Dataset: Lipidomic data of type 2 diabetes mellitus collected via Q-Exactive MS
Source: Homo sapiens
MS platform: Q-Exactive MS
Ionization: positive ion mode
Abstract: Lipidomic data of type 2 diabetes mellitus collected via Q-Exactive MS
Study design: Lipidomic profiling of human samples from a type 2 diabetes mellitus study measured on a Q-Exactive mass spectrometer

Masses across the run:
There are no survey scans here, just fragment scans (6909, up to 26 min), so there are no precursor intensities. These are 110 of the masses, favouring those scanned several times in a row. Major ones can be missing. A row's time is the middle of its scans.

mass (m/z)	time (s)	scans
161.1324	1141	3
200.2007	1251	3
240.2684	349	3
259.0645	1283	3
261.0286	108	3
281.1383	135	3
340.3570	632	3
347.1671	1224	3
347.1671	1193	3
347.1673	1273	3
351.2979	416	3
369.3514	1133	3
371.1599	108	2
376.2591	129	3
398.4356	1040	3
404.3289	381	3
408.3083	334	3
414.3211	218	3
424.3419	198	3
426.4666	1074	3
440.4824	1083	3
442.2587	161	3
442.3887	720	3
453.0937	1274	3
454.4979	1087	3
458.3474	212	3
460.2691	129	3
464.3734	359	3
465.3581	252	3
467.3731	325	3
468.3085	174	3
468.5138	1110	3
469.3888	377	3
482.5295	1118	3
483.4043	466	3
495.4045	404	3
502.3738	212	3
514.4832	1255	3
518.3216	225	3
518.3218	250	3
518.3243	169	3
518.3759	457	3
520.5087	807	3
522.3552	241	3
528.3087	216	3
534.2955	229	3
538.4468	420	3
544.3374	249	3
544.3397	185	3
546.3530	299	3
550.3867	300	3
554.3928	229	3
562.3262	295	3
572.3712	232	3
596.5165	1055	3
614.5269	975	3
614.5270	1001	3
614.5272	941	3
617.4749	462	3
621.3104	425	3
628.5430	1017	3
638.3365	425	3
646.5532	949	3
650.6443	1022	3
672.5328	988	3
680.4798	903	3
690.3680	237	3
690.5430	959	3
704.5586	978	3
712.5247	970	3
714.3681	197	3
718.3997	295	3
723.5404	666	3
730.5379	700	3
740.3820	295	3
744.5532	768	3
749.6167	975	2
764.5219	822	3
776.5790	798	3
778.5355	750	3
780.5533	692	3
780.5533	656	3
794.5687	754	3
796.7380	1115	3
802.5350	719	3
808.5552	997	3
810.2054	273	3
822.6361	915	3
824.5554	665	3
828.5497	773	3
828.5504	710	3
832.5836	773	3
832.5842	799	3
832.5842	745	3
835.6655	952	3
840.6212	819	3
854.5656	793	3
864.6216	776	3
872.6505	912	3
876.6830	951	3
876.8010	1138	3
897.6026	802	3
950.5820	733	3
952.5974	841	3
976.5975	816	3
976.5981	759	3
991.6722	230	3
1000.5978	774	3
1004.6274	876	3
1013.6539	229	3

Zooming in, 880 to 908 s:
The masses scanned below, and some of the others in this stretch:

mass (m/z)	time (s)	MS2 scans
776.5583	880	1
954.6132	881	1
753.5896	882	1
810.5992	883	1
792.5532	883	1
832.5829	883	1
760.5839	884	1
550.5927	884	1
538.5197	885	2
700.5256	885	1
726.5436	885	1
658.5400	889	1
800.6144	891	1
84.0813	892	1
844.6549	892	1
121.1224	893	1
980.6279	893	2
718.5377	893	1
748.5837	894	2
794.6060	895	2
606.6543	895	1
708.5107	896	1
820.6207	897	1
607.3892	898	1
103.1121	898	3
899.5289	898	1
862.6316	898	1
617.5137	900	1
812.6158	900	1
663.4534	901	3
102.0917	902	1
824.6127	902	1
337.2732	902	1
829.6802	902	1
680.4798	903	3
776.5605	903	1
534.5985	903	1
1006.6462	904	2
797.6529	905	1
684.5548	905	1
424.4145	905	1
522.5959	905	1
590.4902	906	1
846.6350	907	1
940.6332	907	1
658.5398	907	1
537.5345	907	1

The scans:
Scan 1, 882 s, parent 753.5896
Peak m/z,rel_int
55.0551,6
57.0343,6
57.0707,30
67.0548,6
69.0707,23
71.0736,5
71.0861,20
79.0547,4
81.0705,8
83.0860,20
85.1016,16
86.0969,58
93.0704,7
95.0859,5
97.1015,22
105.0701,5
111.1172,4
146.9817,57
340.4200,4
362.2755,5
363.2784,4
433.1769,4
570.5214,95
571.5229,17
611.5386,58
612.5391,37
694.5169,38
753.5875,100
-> Ion formula C41H83N2NaO6P+; adduct and structure open. Class: Sphingolipids.
Fragment ions:
- m/z 55.0551 C4H7+
- m/z 57.0343 C3H5O+
- m/z 57.0707 C4H9+
- m/z 67.0548 C5H7+
- m/z 69.0707 C5H9+
- m/z 71.0861 C5H11+
- m/z 79.0547 C6H7+
- m/z 81.0705 C6H9+
- m/z 83.0860 C6H11+
- m/z 85.1016 C6H13+
- m/z 86.0969 C5H12N+
- m/z 93.0704 C7H9+
- m/z 95.0859 C7H11+
- m/z 97.1015 C7H13+
- m/z 105.0701 C8H9+
- m/z 111.1172 C8H15+
- m/z 146.9817 C2H5NaO4P+
- m/z 694.5169 C38H74NNaO6P+
- m/z 753.5875 precursor

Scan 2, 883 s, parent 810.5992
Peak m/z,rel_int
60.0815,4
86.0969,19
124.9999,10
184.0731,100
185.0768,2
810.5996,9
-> PC 38:4, C46H84NO8P, [M+H]+; phosphatidylcholine by its class-specific fragments.
Fragment ions:
- m/z 86.0969 C5H12N+
- m/z 124.9999 C2H6O4P+
- m/z 184.0731 C5H15NO4P+
- m/z 810.5996 precursor

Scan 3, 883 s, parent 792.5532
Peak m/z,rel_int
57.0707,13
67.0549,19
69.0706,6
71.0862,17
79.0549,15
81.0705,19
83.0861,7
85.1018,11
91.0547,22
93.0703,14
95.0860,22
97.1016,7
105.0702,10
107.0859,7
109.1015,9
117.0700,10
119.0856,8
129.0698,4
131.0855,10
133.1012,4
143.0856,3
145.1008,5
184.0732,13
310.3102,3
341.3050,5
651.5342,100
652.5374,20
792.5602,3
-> Ion formula C45H79NO8P+; adduct and structure open. Class: Glycerophospholipids.
Fragment ions:
- m/z 57.0707 C4H9+
- m/z 67.0549 C5H7+
- m/z 69.0706 C5H9+
- m/z 71.0862 C5H11+
- m/z 79.0549 C6H7+
- m/z 81.0705 C6H9+
- m/z 83.0861 C6H11+
- m/z 85.1018 C6H13+
- m/z 91.0547 C7H7+
- m/z 93.0703 C7H9+
- m/z 95.0860 C7H11+
- m/z 97.1016 C7H13+
- m/z 105.0702 C8H9+
- m/z 107.0859 C8H11+
- m/z 109.1015 C8H13+
- m/z 117.0700 C9H9+
- m/z 119.0856 C9H11+
- m/z 129.0698 C10H9+
- m/z 131.0855 C10H11+
- m/z 133.1012 C10H13+
- m/z 145.1008 C11H13+
- m/z 184.0732 C5H15NO4P+
- m/z 341.3050 C21H41O3+
- m/z 792.5602 precursor

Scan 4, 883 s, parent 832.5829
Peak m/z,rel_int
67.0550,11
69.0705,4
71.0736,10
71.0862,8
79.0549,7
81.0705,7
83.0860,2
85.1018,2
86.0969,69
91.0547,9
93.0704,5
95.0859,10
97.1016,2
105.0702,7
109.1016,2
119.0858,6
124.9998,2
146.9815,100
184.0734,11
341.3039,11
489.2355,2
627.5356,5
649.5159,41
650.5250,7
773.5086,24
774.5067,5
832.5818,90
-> Appears at about the same time as scan 2, and the two masses fit one molecule, C46H84NO8P, as [M+H]+ there and [M+Na]+ here. So this ion is probably C46H84NNaO8P+.
Fragment ions:
- m/z 67.0550 C5H7+
- m/z 69.0705 C5H9+
- m/z 71.0862 C5H11+
- m/z 79.0549 C6H7+
- m/z 81.0705 C6H9+
- m/z 86.0969 C5H12N+
- m/z 91.0547 C7H7+
- m/z 93.0704 C7H9+
- m/z 95.0859 C7H11+
- m/z 105.0702 C8H9+
- m/z 119.0858 C9H11+
- m/z 146.9815 C2H5NaO4P+
- m/z 650.5250 C37H74NNaO4P+
- m/z 774.5067 C42H74NNaO8P+
- m/z 832.5818 precursor

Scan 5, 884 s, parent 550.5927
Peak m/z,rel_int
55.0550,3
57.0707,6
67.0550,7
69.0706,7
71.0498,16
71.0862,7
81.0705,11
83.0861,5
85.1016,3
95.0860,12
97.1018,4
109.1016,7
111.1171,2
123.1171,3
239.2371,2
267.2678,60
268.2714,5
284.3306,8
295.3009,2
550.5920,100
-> Ion formula C37H76NO+; adduct and structure open.

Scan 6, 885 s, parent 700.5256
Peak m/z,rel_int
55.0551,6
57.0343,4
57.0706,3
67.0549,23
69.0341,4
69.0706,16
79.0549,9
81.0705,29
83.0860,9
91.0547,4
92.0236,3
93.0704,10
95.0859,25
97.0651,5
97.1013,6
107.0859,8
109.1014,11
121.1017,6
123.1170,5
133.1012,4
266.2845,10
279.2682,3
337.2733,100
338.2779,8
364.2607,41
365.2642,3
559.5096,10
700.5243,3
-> Ion formula C39H75NO7P+; adduct and structure open. Class: Glycerophospholipids.
Fragment ions:
- m/z 55.0551 C4H7+
- m/z 67.0549 C5H7+
- m/z 69.0706 C5H9+
- m/z 79.0549 C6H7+
- m/z 81.0705 C6H9+
- m/z 83.0860 C6H11+
- m/z 91.0547 C7H7+
- m/z 93.0704 C7H9+
- m/z 95.0859 C7H11+
- m/z 97.0651 C6H9O+
- m/z 97.1013 C7H13+
- m/z 107.0859 C8H11+
- m/z 109.1014 C8H13+
- m/z 121.1017 C9H13+
- m/z 123.1170 C9H15+
- m/z 133.1012 C10H13+
- m/z 266.2845 C18H36N+
- m/z 364.2607 C22H36O4+•
- m/z 559.5096 C37H67O3+
- m/z 700.5243 precursor

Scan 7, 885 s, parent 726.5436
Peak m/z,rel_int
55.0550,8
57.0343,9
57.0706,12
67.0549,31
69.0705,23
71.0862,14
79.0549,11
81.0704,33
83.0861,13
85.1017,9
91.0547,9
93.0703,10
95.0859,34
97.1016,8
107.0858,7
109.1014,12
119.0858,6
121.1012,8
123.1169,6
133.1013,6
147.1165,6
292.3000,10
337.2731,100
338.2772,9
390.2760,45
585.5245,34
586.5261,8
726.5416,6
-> Ion formula C41H77NO7P+; adduct and structure open. Class: Glycerophospholipids.
Fragment ions:
- m/z 55.0550 C4H7+
- m/z 57.0343 C3H5O+
- m/z 57.0706 C4H9+
- m/z 67.0549 C5H7+
- m/z 69.0705 C5H9+
- m/z 71.0862 C5H11+
- m/z 79.0549 C6H7+
- m/z 81.0704 C6H9+
- m/z 83.0861 C6H11+
- m/z 85.1017 C6H13+
- m/z 91.0547 C7H7+
- m/z 93.0703 C7H9+
- m/z 95.0859 C7H11+
- m/z 97.1016 C7H13+
- m/z 107.0858 C8H11+
- m/z 109.1014 C8H13+
- m/z 119.0858 C9H11+
- m/z 121.1012 C9H13+
- m/z 123.1169 C9H15+
- m/z 133.1013 C10H13+
- m/z 147.1165 C11H15+
- m/z 292.3000 C20H38N+
- m/z 585.5245 C39H69O3+
- m/z 726.5416 precursor

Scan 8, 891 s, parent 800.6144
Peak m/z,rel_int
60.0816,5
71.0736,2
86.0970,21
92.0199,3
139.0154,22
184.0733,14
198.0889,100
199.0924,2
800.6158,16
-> [M]+ of C45H87NO8P; a weak lead is CCCCCCCCC=CCCCCCCCC(=O)OCC(COP(=O)(OC)OCC[N+](C)(C)C)OC(=O)CCCCCCCC=CCCCCCCCC or something close to it. Class: Glycerophospholipids.
Fragment ions:
- m/z 60.0816 C3H10N+
- m/z 86.0970 C5H12N+
- m/z 139.0154 C3H8O4P+
- m/z 184.0733 C5H15NO4P+
- m/z 198.0889 C6H17NO4P+
- m/z 800.6158 precursor

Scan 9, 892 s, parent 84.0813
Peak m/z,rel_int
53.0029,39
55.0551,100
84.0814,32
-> Ion formula probably C5H10N+.
Fragment ions:
- m/z 55.0551 C4H7+
- m/z 84.0814 precursor

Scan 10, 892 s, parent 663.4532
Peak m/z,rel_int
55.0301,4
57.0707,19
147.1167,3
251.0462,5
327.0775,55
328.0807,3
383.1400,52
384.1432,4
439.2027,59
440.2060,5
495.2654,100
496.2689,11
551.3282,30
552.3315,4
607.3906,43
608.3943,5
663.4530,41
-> Ion formula C42H64O4P+; adduct and structure open.

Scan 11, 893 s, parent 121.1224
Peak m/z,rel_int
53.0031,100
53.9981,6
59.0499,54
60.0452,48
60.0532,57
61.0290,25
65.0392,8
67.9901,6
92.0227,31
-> No formula scored well. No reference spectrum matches.

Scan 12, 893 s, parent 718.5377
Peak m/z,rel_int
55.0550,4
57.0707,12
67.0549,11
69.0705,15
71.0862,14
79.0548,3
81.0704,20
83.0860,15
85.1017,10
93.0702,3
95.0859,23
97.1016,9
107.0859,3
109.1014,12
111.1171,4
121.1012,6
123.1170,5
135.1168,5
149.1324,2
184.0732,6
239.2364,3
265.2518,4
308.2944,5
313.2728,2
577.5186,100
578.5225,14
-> Ion formula C39H77NO8P+; adduct and structure open. Class: Glycerophospholipids.
Fragment ions:
- m/z 55.0550 C4H7+
- m/z 57.0707 C4H9+
- m/z 67.0549 C5H7+
- m/z 69.0705 C5H9+
- m/z 71.0862 C5H11+
- m/z 81.0704 C6H9+
- m/z 83.0860 C6H11+
- m/z 85.1017 C6H13+
- m/z 95.0859 C7H11+
- m/z 97.1016 C7H13+
- m/z 109.1014 C8H13+
- m/z 121.1012 C9H13+
- m/z 123.1170 C9H15+
- m/z 135.1168 C10H15+
- m/z 184.0732 C5H15NO4P+

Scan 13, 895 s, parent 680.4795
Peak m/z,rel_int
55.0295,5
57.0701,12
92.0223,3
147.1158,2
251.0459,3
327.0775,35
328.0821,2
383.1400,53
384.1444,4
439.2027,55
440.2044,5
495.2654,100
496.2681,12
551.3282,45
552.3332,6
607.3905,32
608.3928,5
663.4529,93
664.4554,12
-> Ion formula C42H67NO4P+; adduct and structure open.

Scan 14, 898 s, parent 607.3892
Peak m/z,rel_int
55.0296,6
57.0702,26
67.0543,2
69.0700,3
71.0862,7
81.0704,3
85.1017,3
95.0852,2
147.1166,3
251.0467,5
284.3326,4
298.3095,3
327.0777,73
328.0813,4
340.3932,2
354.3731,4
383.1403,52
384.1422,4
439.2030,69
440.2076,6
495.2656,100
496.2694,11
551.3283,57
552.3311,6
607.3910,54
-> Ion C38H56O4P+, likely [M+H]+ of C38H55O4P; structure open.

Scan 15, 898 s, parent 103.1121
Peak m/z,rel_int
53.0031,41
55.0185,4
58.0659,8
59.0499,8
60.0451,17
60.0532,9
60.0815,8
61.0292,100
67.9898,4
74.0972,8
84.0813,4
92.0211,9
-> Fragments with one fitting formula: 74.0972 C4H12N+, 60.0815 C3H10N+. No formula scored well. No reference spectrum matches.

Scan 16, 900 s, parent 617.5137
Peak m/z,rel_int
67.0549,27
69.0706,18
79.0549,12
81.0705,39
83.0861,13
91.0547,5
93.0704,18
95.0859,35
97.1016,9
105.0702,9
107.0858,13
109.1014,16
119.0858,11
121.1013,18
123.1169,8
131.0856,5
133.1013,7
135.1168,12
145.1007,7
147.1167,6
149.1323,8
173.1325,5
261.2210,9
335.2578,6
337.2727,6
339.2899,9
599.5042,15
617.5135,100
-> Ion formula probably C39H69O5+.
Fragment ions:
- m/z 67.0549 C5H7+
- m/z 69.0706 C5H9+
- m/z 79.0549 C6H7+
- m/z 81.0705 C6H9+
- m/z 83.0861 C6H11+
- m/z 91.0547 C7H7+
- m/z 93.0704 C7H9+
- m/z 95.0859 C7H11+
- m/z 97.1016 C7H13+
- m/z 105.0702 C8H9+
- m/z 107.0858 C8H11+
- m/z 109.1014 C8H13+
- m/z 119.0858 C9H11+
- m/z 121.1013 C9H13+
- m/z 123.1169 C9H15+
- m/z 131.0856 C10H11+
- m/z 133.1013 C10H13+
- m/z 135.1168 C10H15+
- m/z 145.1007 C11H13+
- m/z 147.1167 C11H15+
- m/z 149.1323 C11H17+
- m/z 173.1325 C13H17+
- m/z 339.2899 C21H39O3+
- m/z 599.5042 C39H67O4+
- m/z 617.5135 precursor

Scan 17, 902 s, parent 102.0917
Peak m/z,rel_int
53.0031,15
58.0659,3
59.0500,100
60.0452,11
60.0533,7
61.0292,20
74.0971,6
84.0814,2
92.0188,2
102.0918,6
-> Ion formula probably C5H12NO+.
Fragment ions:
- m/z 59.0500 C3H7O+
- m/z 60.0452 C2H6NO+
- m/z 74.0971 C4H12N+
- m/z 102.0918 precursor

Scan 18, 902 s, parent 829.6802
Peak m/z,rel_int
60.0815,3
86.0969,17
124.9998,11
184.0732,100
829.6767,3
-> Ion formula probably C47H94N2O7P+.
Fragment ions:
- m/z 86.0969 C5H12N+
- m/z 124.9998 C2H6O4P+
- m/z 184.0732 C5H15NO4P+
- m/z 829.6767 precursor

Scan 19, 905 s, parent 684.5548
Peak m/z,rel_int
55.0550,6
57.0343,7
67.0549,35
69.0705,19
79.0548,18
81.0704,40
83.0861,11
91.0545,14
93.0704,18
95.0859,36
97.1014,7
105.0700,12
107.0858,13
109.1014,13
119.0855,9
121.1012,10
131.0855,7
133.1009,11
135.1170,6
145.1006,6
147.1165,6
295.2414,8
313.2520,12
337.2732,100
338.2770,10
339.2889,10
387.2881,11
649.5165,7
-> Ion formula C43H74NO5+; adduct and structure open.
Fragment ions:
- m/z 55.0550 C4H7+
- m/z 57.0343 C3H5O+
- m/z 67.0549 C5H7+
- m/z 69.0705 C5H9+
- m/z 79.0548 C6H7+
- m/z 81.0704 C6H9+
- m/z 83.0861 C6H11+
- m/z 91.0545 C7H7+
- m/z 93.0704 C7H9+
- m/z 95.0859 C7H11+
- m/z 97.1014 C7H13+
- m/z 105.0700 C8H9+
- m/z 107.0858 C8H11+
- m/z 109.1014 C8H13+
- m/z 119.0855 C9H11+
- m/z 121.1012 C9H13+
- m/z 131.0855 C10H11+
- m/z 133.1009 C10H13+
- m/z 135.1170 C10H15+
- m/z 145.1006 C11H13+
- m/z 147.1165 C11H15+

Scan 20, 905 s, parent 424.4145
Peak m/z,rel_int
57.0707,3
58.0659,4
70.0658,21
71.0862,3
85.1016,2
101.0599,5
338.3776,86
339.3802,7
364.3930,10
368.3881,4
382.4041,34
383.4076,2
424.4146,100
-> Ion formula probably C27H54NO2+.

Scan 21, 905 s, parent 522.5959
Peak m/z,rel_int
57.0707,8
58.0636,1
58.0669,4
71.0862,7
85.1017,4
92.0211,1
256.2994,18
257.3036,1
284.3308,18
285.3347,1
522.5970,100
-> Fragments with one fitting formula: 85.1017 C6H13+, 71.0862 C5H11+. No formula scored well. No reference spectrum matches.

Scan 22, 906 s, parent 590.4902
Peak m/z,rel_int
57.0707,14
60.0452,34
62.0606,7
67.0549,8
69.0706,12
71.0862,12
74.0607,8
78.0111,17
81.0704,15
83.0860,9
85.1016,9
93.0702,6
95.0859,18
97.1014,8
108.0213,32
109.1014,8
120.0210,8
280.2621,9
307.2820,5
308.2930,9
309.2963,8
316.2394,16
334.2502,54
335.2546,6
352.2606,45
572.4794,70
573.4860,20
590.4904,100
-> Candidate ion formulas, none certain: C35H64N3O4+, score 0.59. The first would be C35H63N3O4 as [M+H]+. Assuming C35H64N3O4+: fragment formulas: 572.4794 C35H62N3O3+, 352.2606 C19H34N3O3+, 334.2502 C19H32N3O2+, 316.2394 C19H30N3O+, 109.1014 C8H13+, 97.1014 C7H13+, 95.0859 C7H11+, 93.0702 C7H9+, 85.1016 C6H13+, 83.0860 C6H11+, 81.0704 C6H9+, 74.0607 C3H8NO+, 71.0862 C5H11+, 69.0706 C5H9+, 67.0549 C5H7+, 62.0606 C2H8NO+, 60.0452 C2H6NO+, 57.0707 C4H9+. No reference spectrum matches.

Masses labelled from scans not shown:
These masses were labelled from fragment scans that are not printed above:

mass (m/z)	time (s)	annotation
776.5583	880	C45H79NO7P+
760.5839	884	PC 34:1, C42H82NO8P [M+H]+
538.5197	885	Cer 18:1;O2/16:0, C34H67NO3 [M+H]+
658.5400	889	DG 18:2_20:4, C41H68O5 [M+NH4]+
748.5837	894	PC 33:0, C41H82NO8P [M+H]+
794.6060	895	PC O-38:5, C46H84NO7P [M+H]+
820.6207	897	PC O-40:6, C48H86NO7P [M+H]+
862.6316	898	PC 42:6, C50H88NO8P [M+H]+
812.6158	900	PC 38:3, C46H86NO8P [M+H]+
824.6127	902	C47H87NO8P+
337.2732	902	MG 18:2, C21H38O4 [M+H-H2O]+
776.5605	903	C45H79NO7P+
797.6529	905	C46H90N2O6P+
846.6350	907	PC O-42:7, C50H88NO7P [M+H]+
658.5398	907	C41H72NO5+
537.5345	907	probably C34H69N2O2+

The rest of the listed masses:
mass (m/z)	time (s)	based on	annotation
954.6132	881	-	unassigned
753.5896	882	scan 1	C41H83N2NaO6P+
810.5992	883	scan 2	PC 38:4, C46H84NO8P [M+H]+
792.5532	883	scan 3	C45H79NO8P+
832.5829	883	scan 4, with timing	probably [M+Na]+ of the molecule that gives 810.5992 (PC 38:4)
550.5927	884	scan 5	probably C37H76NO+
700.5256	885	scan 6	C39H75NO7P+
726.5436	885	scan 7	C41H77NO7P+
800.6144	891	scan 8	tentatively CCCCCCCCC=CCCCCCCCC(=O)OCC(COP(=O)(OC)OCC[N+](C)(C)C)OC(=O)CCCCCCCC=CCCCCCCCC or an isomer, C45H87NO8P [M]+
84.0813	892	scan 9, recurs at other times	tentatively C5H10N+ (perhaps background, or a peak's tail)
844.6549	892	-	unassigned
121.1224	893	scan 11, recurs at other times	unassigned (perhaps background, or a peak's tail)
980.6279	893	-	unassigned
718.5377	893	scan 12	C39H77NO8P+
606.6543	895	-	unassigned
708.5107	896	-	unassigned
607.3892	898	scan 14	probably C38H55O4P [M+H]+
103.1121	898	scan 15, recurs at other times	unassigned (perhaps background, or a peak's tail)
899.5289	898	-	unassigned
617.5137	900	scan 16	tentatively C39H69O5+
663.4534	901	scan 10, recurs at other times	probably C42H64O4P+ (perhaps background, or a peak's tail)
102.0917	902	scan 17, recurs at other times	tentatively C5H12NO+ (perhaps background, or a peak's tail)
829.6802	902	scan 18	tentatively C47H94N2O7P+
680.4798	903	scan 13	probably C42H67NO4P+
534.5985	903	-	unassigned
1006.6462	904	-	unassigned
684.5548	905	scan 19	C43H74NO5+
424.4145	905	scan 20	tentatively C27H54NO2+
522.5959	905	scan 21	unassigned
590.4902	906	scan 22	unassigned
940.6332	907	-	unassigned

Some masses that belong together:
- At 883 s, 2 masses probably come from one molecule, PC 38:4 (C46H84NO8P): 810.5992 [M+H]+ and 832.5829 [M+Na]+.